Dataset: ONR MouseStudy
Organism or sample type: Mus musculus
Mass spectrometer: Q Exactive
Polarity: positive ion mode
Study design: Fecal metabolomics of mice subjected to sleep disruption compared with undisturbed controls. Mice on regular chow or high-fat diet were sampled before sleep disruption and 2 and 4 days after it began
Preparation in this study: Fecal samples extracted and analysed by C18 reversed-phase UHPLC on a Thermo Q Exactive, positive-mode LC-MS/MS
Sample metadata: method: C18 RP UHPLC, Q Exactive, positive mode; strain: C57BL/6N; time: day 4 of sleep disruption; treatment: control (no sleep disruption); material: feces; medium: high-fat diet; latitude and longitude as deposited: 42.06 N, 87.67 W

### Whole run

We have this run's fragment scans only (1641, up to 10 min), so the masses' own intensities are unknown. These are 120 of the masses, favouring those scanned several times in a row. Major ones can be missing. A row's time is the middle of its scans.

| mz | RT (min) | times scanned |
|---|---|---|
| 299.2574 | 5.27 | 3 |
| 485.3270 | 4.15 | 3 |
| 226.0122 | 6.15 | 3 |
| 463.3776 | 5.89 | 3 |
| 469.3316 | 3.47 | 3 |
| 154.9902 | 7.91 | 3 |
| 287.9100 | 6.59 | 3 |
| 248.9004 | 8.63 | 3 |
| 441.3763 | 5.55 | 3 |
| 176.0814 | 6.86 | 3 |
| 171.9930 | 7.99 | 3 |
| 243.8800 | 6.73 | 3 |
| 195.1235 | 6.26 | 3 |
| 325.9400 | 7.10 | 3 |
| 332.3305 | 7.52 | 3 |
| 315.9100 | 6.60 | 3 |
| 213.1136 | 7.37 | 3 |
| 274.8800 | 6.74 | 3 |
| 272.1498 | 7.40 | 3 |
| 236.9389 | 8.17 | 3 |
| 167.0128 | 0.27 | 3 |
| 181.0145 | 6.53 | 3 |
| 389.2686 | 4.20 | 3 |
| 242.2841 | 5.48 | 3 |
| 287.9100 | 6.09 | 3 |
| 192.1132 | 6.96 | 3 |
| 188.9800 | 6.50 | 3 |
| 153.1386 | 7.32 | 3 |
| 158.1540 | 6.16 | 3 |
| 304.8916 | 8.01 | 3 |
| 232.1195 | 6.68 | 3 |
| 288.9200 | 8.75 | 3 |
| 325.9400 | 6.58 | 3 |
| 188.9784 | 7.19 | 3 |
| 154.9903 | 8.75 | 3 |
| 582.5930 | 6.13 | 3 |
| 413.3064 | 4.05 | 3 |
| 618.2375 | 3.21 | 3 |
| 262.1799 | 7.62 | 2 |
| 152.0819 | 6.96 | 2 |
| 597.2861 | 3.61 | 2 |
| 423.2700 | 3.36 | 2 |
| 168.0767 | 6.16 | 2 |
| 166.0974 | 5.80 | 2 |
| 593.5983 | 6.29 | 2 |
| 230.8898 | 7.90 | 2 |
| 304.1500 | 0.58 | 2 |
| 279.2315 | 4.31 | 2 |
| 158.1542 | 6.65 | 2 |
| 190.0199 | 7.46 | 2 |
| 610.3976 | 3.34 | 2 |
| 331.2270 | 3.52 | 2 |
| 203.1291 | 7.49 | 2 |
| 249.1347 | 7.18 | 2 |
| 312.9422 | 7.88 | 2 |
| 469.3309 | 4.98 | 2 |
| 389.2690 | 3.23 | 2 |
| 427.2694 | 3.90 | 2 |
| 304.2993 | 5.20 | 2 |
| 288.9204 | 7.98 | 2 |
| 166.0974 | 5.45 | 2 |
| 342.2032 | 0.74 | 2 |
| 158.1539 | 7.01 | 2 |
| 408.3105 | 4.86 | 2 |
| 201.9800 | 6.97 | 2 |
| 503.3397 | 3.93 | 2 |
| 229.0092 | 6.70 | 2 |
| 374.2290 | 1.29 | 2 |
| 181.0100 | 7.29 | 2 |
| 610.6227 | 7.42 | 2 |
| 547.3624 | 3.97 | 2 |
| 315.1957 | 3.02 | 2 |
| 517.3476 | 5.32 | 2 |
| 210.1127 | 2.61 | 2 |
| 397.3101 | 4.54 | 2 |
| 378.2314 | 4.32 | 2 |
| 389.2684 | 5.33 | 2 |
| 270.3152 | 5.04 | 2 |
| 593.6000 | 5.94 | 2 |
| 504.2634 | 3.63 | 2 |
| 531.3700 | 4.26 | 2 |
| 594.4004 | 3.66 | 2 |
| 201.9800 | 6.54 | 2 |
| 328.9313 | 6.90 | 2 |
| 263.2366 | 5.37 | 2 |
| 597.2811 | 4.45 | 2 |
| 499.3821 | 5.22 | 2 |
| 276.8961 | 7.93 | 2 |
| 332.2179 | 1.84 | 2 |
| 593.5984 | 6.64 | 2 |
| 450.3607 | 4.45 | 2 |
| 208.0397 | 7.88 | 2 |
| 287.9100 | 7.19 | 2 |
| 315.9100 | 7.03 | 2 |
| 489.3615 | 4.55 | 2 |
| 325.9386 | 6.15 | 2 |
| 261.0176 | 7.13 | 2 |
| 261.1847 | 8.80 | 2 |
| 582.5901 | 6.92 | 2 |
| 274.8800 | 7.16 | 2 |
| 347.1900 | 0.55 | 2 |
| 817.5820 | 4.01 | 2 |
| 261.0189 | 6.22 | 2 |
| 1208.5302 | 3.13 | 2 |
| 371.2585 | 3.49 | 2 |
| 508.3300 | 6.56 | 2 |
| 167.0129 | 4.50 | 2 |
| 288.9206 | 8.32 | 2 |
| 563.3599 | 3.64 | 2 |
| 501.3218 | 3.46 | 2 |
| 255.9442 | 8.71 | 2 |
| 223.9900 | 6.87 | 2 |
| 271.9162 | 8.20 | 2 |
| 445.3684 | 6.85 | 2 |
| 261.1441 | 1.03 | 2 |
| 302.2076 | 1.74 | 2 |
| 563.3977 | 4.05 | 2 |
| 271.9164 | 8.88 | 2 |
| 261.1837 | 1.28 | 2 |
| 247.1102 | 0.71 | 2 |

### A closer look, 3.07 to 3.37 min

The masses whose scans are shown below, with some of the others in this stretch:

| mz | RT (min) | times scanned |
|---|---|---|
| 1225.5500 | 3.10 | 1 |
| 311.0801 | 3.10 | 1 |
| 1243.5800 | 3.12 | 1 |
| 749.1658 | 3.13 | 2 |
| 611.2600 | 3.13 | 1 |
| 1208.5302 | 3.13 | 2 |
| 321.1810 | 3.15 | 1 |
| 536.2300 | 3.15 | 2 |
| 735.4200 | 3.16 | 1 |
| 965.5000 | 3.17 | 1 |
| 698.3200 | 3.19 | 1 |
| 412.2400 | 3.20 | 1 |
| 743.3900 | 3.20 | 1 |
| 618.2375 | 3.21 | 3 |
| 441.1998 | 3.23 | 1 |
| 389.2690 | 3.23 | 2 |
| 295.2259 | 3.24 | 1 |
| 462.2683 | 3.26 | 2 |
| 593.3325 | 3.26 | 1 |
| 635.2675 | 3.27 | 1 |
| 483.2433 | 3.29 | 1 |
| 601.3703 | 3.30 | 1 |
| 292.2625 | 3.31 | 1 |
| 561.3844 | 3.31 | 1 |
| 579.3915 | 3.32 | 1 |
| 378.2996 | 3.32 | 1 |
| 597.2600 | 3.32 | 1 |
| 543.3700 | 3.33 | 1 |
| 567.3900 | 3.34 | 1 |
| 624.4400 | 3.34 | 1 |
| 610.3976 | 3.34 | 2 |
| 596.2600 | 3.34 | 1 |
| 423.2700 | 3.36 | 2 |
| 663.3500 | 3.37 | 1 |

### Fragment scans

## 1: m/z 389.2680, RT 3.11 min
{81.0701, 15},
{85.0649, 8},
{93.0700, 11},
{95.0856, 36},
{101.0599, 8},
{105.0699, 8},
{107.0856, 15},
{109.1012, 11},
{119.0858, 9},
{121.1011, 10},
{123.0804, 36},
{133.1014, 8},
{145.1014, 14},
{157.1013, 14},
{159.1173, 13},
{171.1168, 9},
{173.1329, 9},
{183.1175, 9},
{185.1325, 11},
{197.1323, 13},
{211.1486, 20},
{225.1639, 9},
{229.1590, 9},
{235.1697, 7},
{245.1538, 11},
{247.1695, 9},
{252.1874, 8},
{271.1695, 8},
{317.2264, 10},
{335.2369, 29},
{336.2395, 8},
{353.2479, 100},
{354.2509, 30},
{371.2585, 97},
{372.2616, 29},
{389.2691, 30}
Ion formula C24H37O4+; adduct and structure open. Confidence 1.00.
Fragment ions: 389.2691 C24H37O4+ (precursor) | 371.2585 C24H35O3+ (H2O lost) | 353.2479 C24H33O2+ (2 H2O lost) | 335.2369 C24H31O+ (3 H2O lost) | 317.2264 C24H29+ | 271.1695 C18H23O2+ (C6H14O2 lost) | 247.1695 C16H23O2+ (C8H14O2 lost) | 245.1538 C16H21O2+ (C8H16O2 lost) | 235.1697 C15H23O2+ (C9H14O2 lost) | 229.1590 C16H21O+ (C8H16O3 lost) | 225.1639 C17H21+ (C7H16O4 lost) | 211.1486 C16H19+ (C8H18O4 lost) | 197.1323 C15H17+ (C9H20O4 lost) | 185.1325 C14H17+ | 183.1175 C14H15+ | 173.1329 C13H17+ | 171.1168 C13H15+ | 159.1173 C12H15+ | 157.1013 C12H13+ | 145.1014 C11H13+ | 133.1014 C10H13+ | 123.0804 C8H11O+ | 121.1011 C9H13+ | 119.0858 C9H11+ | 109.1012 C8H13+ | 107.0856 C8H11+ | 105.0699 C8H9+ | 101.0599 C5H9O2+ | 95.0856 C7H11+ | 93.0700 C7H9+ | 85.0649 C5H9O+ | 81.0701 C6H9+

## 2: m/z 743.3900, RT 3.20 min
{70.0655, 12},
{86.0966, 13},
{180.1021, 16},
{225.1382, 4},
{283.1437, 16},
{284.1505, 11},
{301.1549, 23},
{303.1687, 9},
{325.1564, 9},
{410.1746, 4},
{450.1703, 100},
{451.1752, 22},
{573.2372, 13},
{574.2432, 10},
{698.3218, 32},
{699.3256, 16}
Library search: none. No formula scored well. Small ions: 86.0966 C5H12N+, 70.0655 C4H8N+.

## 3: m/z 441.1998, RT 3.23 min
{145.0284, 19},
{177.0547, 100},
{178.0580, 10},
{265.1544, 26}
Diferuloyl putrescine, C24H28N2O6, [M+H]+, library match (level 2). SMILES COc1cc(C=CC(=O)NCCCCNC(=O)C=Cc2ccc(O)c(OC)c2)ccc1O.
Fragment ions: 265.1544 C14H21N2O3+ (*NCCCCNC(=O)C=Cc1ccc(O)c(OC)c1) | 177.0547 C10H9O3+ feruloyl acylium | 145.0284 C9H5O2+

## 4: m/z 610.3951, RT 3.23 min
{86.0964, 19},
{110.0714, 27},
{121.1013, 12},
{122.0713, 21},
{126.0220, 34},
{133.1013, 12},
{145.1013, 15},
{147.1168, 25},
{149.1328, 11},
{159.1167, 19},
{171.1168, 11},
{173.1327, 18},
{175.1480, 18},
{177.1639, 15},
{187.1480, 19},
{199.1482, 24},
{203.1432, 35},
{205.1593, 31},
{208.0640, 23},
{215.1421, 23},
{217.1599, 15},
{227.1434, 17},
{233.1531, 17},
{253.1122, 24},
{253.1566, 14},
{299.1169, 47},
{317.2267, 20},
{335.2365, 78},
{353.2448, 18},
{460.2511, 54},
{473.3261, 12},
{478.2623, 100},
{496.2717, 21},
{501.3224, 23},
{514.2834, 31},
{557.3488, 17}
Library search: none. No formula scored well. Small ions: 173.1327 C13H17+, 171.1168 C13H15+, 159.1167 C12H15+, 149.1328 C11H17+, 147.1168 C11H15+, 145.1013 C11H13+, 133.1013 C10H13+, 121.1013 C9H13+, 86.0964 C5H12N+.

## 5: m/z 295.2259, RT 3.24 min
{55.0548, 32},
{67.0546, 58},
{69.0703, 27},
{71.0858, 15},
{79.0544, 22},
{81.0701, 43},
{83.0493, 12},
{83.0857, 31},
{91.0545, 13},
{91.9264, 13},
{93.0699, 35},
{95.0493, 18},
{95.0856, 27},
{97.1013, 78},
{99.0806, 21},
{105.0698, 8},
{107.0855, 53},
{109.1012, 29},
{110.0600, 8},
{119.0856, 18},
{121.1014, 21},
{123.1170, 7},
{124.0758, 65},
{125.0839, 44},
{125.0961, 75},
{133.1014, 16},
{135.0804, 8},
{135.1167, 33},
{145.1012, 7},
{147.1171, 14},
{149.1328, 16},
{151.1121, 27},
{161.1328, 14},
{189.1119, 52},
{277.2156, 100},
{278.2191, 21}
Ion formula C18H31O3+; adduct and structure open. Confidence 0.99.
Fragment ions: 277.2156 C18H29O2+ (H2O lost) | 161.1328 C12H17+ (C6H14O3 lost) | 151.1121 C10H15O+ (C8H16O2 lost) | 149.1328 C11H17+ (C7H14O3 lost) | 147.1171 C11H15+ (C7H16O3 lost) | 145.1012 C11H13+ | 135.1167 C10H15+ (C8H16O3 lost) | 135.0804 C9H11O+ (C9H20O2 lost) | 133.1014 C10H13+ (C8H18O3 lost) | 125.0961 C8H13O+ (C10H18O2 lost) | 123.1170 C9H15+ (C9H16O3 lost) | 121.1014 C9H13+ (C9H18O3 lost) | 119.0856 C9H11+ (C9H20O3 lost) | 109.1012 C8H13+ (C10H18O3 lost) | 107.0855 C8H11+ (C10H20O3 lost) | 105.0698 C8H9+ (C10H22O3 lost) | 99.0806 C6H11O+ (C12H20O2 lost) | 97.1013 C7H13+ (C11H18O3 lost) | 95.0856 C7H11+ | 95.0493 C6H7O+ | 93.0699 C7H9+ | 91.0545 C7H7+ | 83.0857 C6H11+ | 83.0493 C5H7O+ | 81.0701 C6H9+ | 79.0544 C6H7+ | 71.0858 C5H11+ | 69.0703 C5H9+ | 67.0546 C5H7+ | 55.0548 C4H7+

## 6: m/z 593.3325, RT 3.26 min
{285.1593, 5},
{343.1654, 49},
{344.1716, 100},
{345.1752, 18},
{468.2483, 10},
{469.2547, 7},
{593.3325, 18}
Likely formula C33H44N4O6 ([M+H]+, ion C33H45N4O6+). Confidence 0.74. Class: Tetrapyrroles and derivatives.
Fragment ions: 593.3325 C33H45N4O6+ (precursor) | 468.2483 C26H34N3O5+ (C7H11NO lost) | 344.1716 C19H24N2O4+• | 343.1654 C19H23N2O4+ | 285.1593 C17H21N2O2+
Possible structures for C33H44N4O6 [M+H]+ (probability): CCC1=C(C)C(Cc2[nH]c(C=C3N=C(CC4NC(=O)C(C)C4CC)C(C)=C3CCC(=O)O)c(CCC(=O)O)c2C)NC1=O (in silico), p=16% | not listed, p=84%

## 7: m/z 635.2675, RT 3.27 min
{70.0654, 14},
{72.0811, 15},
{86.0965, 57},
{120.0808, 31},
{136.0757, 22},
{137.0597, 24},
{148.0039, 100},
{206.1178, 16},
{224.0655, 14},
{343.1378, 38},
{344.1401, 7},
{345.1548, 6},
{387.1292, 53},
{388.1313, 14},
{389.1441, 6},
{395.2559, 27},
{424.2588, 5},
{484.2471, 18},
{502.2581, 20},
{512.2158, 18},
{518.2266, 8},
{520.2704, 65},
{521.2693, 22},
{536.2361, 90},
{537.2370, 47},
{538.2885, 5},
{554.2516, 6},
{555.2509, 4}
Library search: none. No formula scored well. Small ions: 120.0808 C8H10N+, 86.0965 C5H12N+, 72.0811 C4H10N+, 70.0654 C4H8N+.

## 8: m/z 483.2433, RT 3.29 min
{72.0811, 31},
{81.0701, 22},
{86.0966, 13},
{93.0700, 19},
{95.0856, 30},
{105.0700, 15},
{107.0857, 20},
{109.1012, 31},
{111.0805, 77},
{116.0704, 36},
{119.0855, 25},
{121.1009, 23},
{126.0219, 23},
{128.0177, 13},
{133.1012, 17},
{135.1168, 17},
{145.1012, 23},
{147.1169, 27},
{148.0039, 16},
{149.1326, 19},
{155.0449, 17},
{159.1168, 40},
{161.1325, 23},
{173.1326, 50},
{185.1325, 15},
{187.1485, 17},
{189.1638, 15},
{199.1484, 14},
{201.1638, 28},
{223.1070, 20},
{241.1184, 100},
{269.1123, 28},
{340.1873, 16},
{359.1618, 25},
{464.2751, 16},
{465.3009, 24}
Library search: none. No formula scored well. Small ions: 173.1326 C13H17+, 161.1325 C12H17+, 159.1168 C12H15+, 155.0449 C6H7N2O3+, 149.1326 C11H17+, 147.1169 C11H15+, 145.1012 C11H13+, 135.1168 C10H15+, 133.1012 C10H13+, 121.1009 C9H13+, 119.0855 C9H11+, 116.0704 C5H10NO2+, 109.1012 C8H13+, 107.0857 C8H11+, 105.0700 C8H9+, 95.0856 C7H11+, 93.0700 C7H9+, 86.0966 C5H12N+, 81.0701 C6H9+, 72.0811 C4H10N+.

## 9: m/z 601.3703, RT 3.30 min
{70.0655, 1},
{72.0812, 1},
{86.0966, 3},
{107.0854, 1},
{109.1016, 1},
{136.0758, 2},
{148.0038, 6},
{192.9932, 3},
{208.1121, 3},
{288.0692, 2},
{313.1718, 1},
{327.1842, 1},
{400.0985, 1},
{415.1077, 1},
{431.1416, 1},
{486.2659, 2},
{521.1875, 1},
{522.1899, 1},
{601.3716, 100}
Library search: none. No formula scored well. Small ions: 109.1016 C8H13+, 107.0854 C8H11+, 86.0966 C5H12N+, 72.0812 C4H10N+, 70.0655 C4H8N+.

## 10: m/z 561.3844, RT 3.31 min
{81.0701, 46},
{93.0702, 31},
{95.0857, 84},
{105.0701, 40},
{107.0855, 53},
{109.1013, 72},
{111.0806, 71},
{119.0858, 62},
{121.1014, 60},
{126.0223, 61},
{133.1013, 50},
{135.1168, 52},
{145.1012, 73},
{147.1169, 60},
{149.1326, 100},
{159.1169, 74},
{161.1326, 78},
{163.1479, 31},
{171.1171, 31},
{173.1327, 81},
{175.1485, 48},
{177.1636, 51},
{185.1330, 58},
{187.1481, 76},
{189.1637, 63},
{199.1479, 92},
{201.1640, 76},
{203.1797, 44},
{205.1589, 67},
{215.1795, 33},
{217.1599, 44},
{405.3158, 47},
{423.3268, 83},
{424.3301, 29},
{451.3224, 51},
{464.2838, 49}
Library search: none. Tentative formulas, best first: C39H49N2O+ 0.10. Small ions: 173.1327 C13H17+, 171.1171 C13H15+, 163.1479 C12H19+, 161.1326 C12H17+, 159.1169 C12H15+, 149.1326 C11H17+, 147.1169 C11H15+, 145.1012 C11H13+, 135.1168 C10H15+, 133.1013 C10H13+, 121.1014 C9H13+, 119.0858 C9H11+, 109.1013 C8H13+, 107.0855 C8H11+, 105.0701 C8H9+, 95.0857 C7H11+, 93.0702 C7H9+, 81.0701 C6H9+.

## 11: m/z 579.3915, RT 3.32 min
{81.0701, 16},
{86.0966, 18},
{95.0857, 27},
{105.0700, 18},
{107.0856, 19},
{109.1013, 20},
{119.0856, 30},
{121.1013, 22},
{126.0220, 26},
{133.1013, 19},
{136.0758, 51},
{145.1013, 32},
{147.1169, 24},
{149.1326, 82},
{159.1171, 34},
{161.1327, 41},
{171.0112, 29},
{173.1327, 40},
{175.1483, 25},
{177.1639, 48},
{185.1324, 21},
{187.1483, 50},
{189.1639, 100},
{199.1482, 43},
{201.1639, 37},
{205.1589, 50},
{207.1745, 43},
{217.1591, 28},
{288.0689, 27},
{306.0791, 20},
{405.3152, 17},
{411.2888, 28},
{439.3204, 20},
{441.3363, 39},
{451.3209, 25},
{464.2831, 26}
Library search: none. No formula scored well. Small ions: 173.1327 C13H17+, 161.1327 C12H17+, 159.1171 C12H15+, 149.1326 C11H17+, 147.1169 C11H15+, 145.1013 C11H13+, 133.1013 C10H13+, 121.1013 C9H13+, 119.0856 C9H11+, 109.1013 C8H13+, 107.0856 C8H11+, 105.0700 C8H9+, 95.0857 C7H11+, 86.0966 C5H12N+, 81.0701 C6H9+.

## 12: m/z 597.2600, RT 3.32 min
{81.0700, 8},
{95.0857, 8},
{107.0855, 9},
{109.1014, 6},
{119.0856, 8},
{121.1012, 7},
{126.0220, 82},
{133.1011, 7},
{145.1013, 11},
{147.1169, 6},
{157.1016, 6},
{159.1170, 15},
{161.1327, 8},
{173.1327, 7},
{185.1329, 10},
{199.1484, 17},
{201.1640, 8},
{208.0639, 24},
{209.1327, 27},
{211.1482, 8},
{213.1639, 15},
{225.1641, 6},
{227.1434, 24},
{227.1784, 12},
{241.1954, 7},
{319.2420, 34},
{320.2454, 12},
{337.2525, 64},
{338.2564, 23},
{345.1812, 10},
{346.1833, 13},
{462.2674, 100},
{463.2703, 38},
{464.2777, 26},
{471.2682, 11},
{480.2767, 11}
Tentatively 3-Sulfocholyltaurine, CC(CCC(=O)NCCS(=O)(=O)O)C1CCC2C3C(O)CC4CC(OS(=O)(=O)O)CCC4(C)C3CC(O)C12C or a related isomer (C26H45NO10S2, [M+H]+). The selected precursor is its M+1 isotope peak. Confidence 0.52.

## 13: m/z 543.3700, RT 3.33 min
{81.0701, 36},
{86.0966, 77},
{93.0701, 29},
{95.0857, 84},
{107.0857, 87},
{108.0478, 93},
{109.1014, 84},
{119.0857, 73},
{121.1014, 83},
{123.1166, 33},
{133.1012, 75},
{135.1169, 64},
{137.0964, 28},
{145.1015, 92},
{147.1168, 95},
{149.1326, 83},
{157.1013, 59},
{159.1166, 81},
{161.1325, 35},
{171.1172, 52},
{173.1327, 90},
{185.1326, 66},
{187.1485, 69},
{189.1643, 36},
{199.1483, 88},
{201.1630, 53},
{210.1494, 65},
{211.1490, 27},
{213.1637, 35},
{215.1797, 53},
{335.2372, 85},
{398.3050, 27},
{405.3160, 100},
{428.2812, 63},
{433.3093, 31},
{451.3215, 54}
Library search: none. No formula scored well. Small ions: 173.1327 C13H17+, 171.1172 C13H15+, 161.1325 C12H17+, 159.1166 C12H15+, 157.1013 C12H13+, 149.1326 C11H17+, 147.1168 C11H15+, 145.1015 C11H13+, 135.1169 C10H15+, 133.1012 C10H13+, 123.1166 C9H15+, 121.1014 C9H13+, 119.0857 C9H11+, 109.1014 C8H13+, 107.0857 C8H11+, 95.0857 C7H11+, 93.0701 C7H9+, 86.0966 C5H12N+, 81.0701 C6H9+.

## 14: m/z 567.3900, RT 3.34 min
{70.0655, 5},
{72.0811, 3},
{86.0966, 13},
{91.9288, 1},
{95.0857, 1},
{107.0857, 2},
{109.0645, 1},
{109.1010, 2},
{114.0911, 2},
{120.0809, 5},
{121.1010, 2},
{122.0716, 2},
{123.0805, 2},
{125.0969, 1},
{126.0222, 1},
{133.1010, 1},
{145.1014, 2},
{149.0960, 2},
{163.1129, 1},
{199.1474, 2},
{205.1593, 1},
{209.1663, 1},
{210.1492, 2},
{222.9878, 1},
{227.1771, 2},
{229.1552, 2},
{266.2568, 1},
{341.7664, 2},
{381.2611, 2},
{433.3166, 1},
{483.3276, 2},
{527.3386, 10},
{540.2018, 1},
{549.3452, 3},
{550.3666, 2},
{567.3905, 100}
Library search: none. No formula scored well. Small ions: 163.1129 C11H15O+, 145.1014 C11H13+, 133.1010 C10H13+, 125.0969 C8H13O+, 121.1010 C9H13+, 120.0809 C8H10N+, 109.1010 C8H13+, 107.0857 C8H11+, 95.0857 C7H11+, 86.0966 C5H12N+, 72.0811 C4H10N+, 70.0655 C4H8N+.

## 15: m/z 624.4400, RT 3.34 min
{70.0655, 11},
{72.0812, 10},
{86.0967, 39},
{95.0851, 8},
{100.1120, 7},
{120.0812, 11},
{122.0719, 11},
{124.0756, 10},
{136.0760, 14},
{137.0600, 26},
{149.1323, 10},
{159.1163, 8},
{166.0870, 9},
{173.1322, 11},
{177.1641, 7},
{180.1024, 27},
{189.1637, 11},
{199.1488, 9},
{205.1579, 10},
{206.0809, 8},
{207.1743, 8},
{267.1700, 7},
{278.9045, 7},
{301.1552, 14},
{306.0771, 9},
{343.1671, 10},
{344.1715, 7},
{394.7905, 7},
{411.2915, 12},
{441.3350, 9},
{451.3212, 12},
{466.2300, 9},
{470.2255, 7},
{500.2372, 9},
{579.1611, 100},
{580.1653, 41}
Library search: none. No formula scored well. Small ions: 173.1322 C13H17+, 159.1163 C12H15+, 149.1323 C11H17+, 136.0760 C8H10NO+, 120.0812 C8H10N+, 100.1120 C6H14N+, 95.0851 C7H11+, 86.0967 C5H12N+, 72.0812 C4H10N+, 70.0655 C4H8N+.

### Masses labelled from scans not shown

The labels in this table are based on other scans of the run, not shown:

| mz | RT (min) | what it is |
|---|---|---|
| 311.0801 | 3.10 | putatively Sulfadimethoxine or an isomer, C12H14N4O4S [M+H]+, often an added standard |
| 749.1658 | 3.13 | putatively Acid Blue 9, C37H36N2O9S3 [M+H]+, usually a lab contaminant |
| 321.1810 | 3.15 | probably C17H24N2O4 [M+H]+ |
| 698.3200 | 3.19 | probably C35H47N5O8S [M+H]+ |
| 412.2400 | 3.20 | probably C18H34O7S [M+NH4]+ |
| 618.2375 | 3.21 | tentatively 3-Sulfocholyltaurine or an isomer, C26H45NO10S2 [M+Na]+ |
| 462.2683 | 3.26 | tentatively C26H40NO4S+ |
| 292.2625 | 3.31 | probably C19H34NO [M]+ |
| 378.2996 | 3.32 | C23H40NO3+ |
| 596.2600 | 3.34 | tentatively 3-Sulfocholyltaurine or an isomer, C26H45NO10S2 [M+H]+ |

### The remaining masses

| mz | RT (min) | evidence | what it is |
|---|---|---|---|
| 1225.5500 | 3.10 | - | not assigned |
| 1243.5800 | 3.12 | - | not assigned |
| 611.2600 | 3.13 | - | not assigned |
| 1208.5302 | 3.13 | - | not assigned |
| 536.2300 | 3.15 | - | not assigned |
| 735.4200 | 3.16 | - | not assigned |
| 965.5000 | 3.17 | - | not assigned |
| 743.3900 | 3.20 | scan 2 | not assigned |
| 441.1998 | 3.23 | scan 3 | putatively Diferuloyl putrescine, C24H28N2O6 [M+H]+ |
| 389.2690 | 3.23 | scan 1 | C24H37O4+ |
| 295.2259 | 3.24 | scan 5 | C18H31O3+ |
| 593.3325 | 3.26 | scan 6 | probably C33H44N4O6 [M+H]+ |
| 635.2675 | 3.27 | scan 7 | not assigned |
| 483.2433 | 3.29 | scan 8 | not assigned |
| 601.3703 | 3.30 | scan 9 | not assigned |
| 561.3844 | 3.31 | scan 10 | not assigned |
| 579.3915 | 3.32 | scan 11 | not assigned |
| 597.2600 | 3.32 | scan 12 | perhaps an isotope peak of C26H46NO10S2+ |
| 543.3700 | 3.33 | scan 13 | not assigned |
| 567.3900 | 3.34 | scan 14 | not assigned |
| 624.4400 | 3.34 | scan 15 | not assigned |
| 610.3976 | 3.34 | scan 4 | not assigned |
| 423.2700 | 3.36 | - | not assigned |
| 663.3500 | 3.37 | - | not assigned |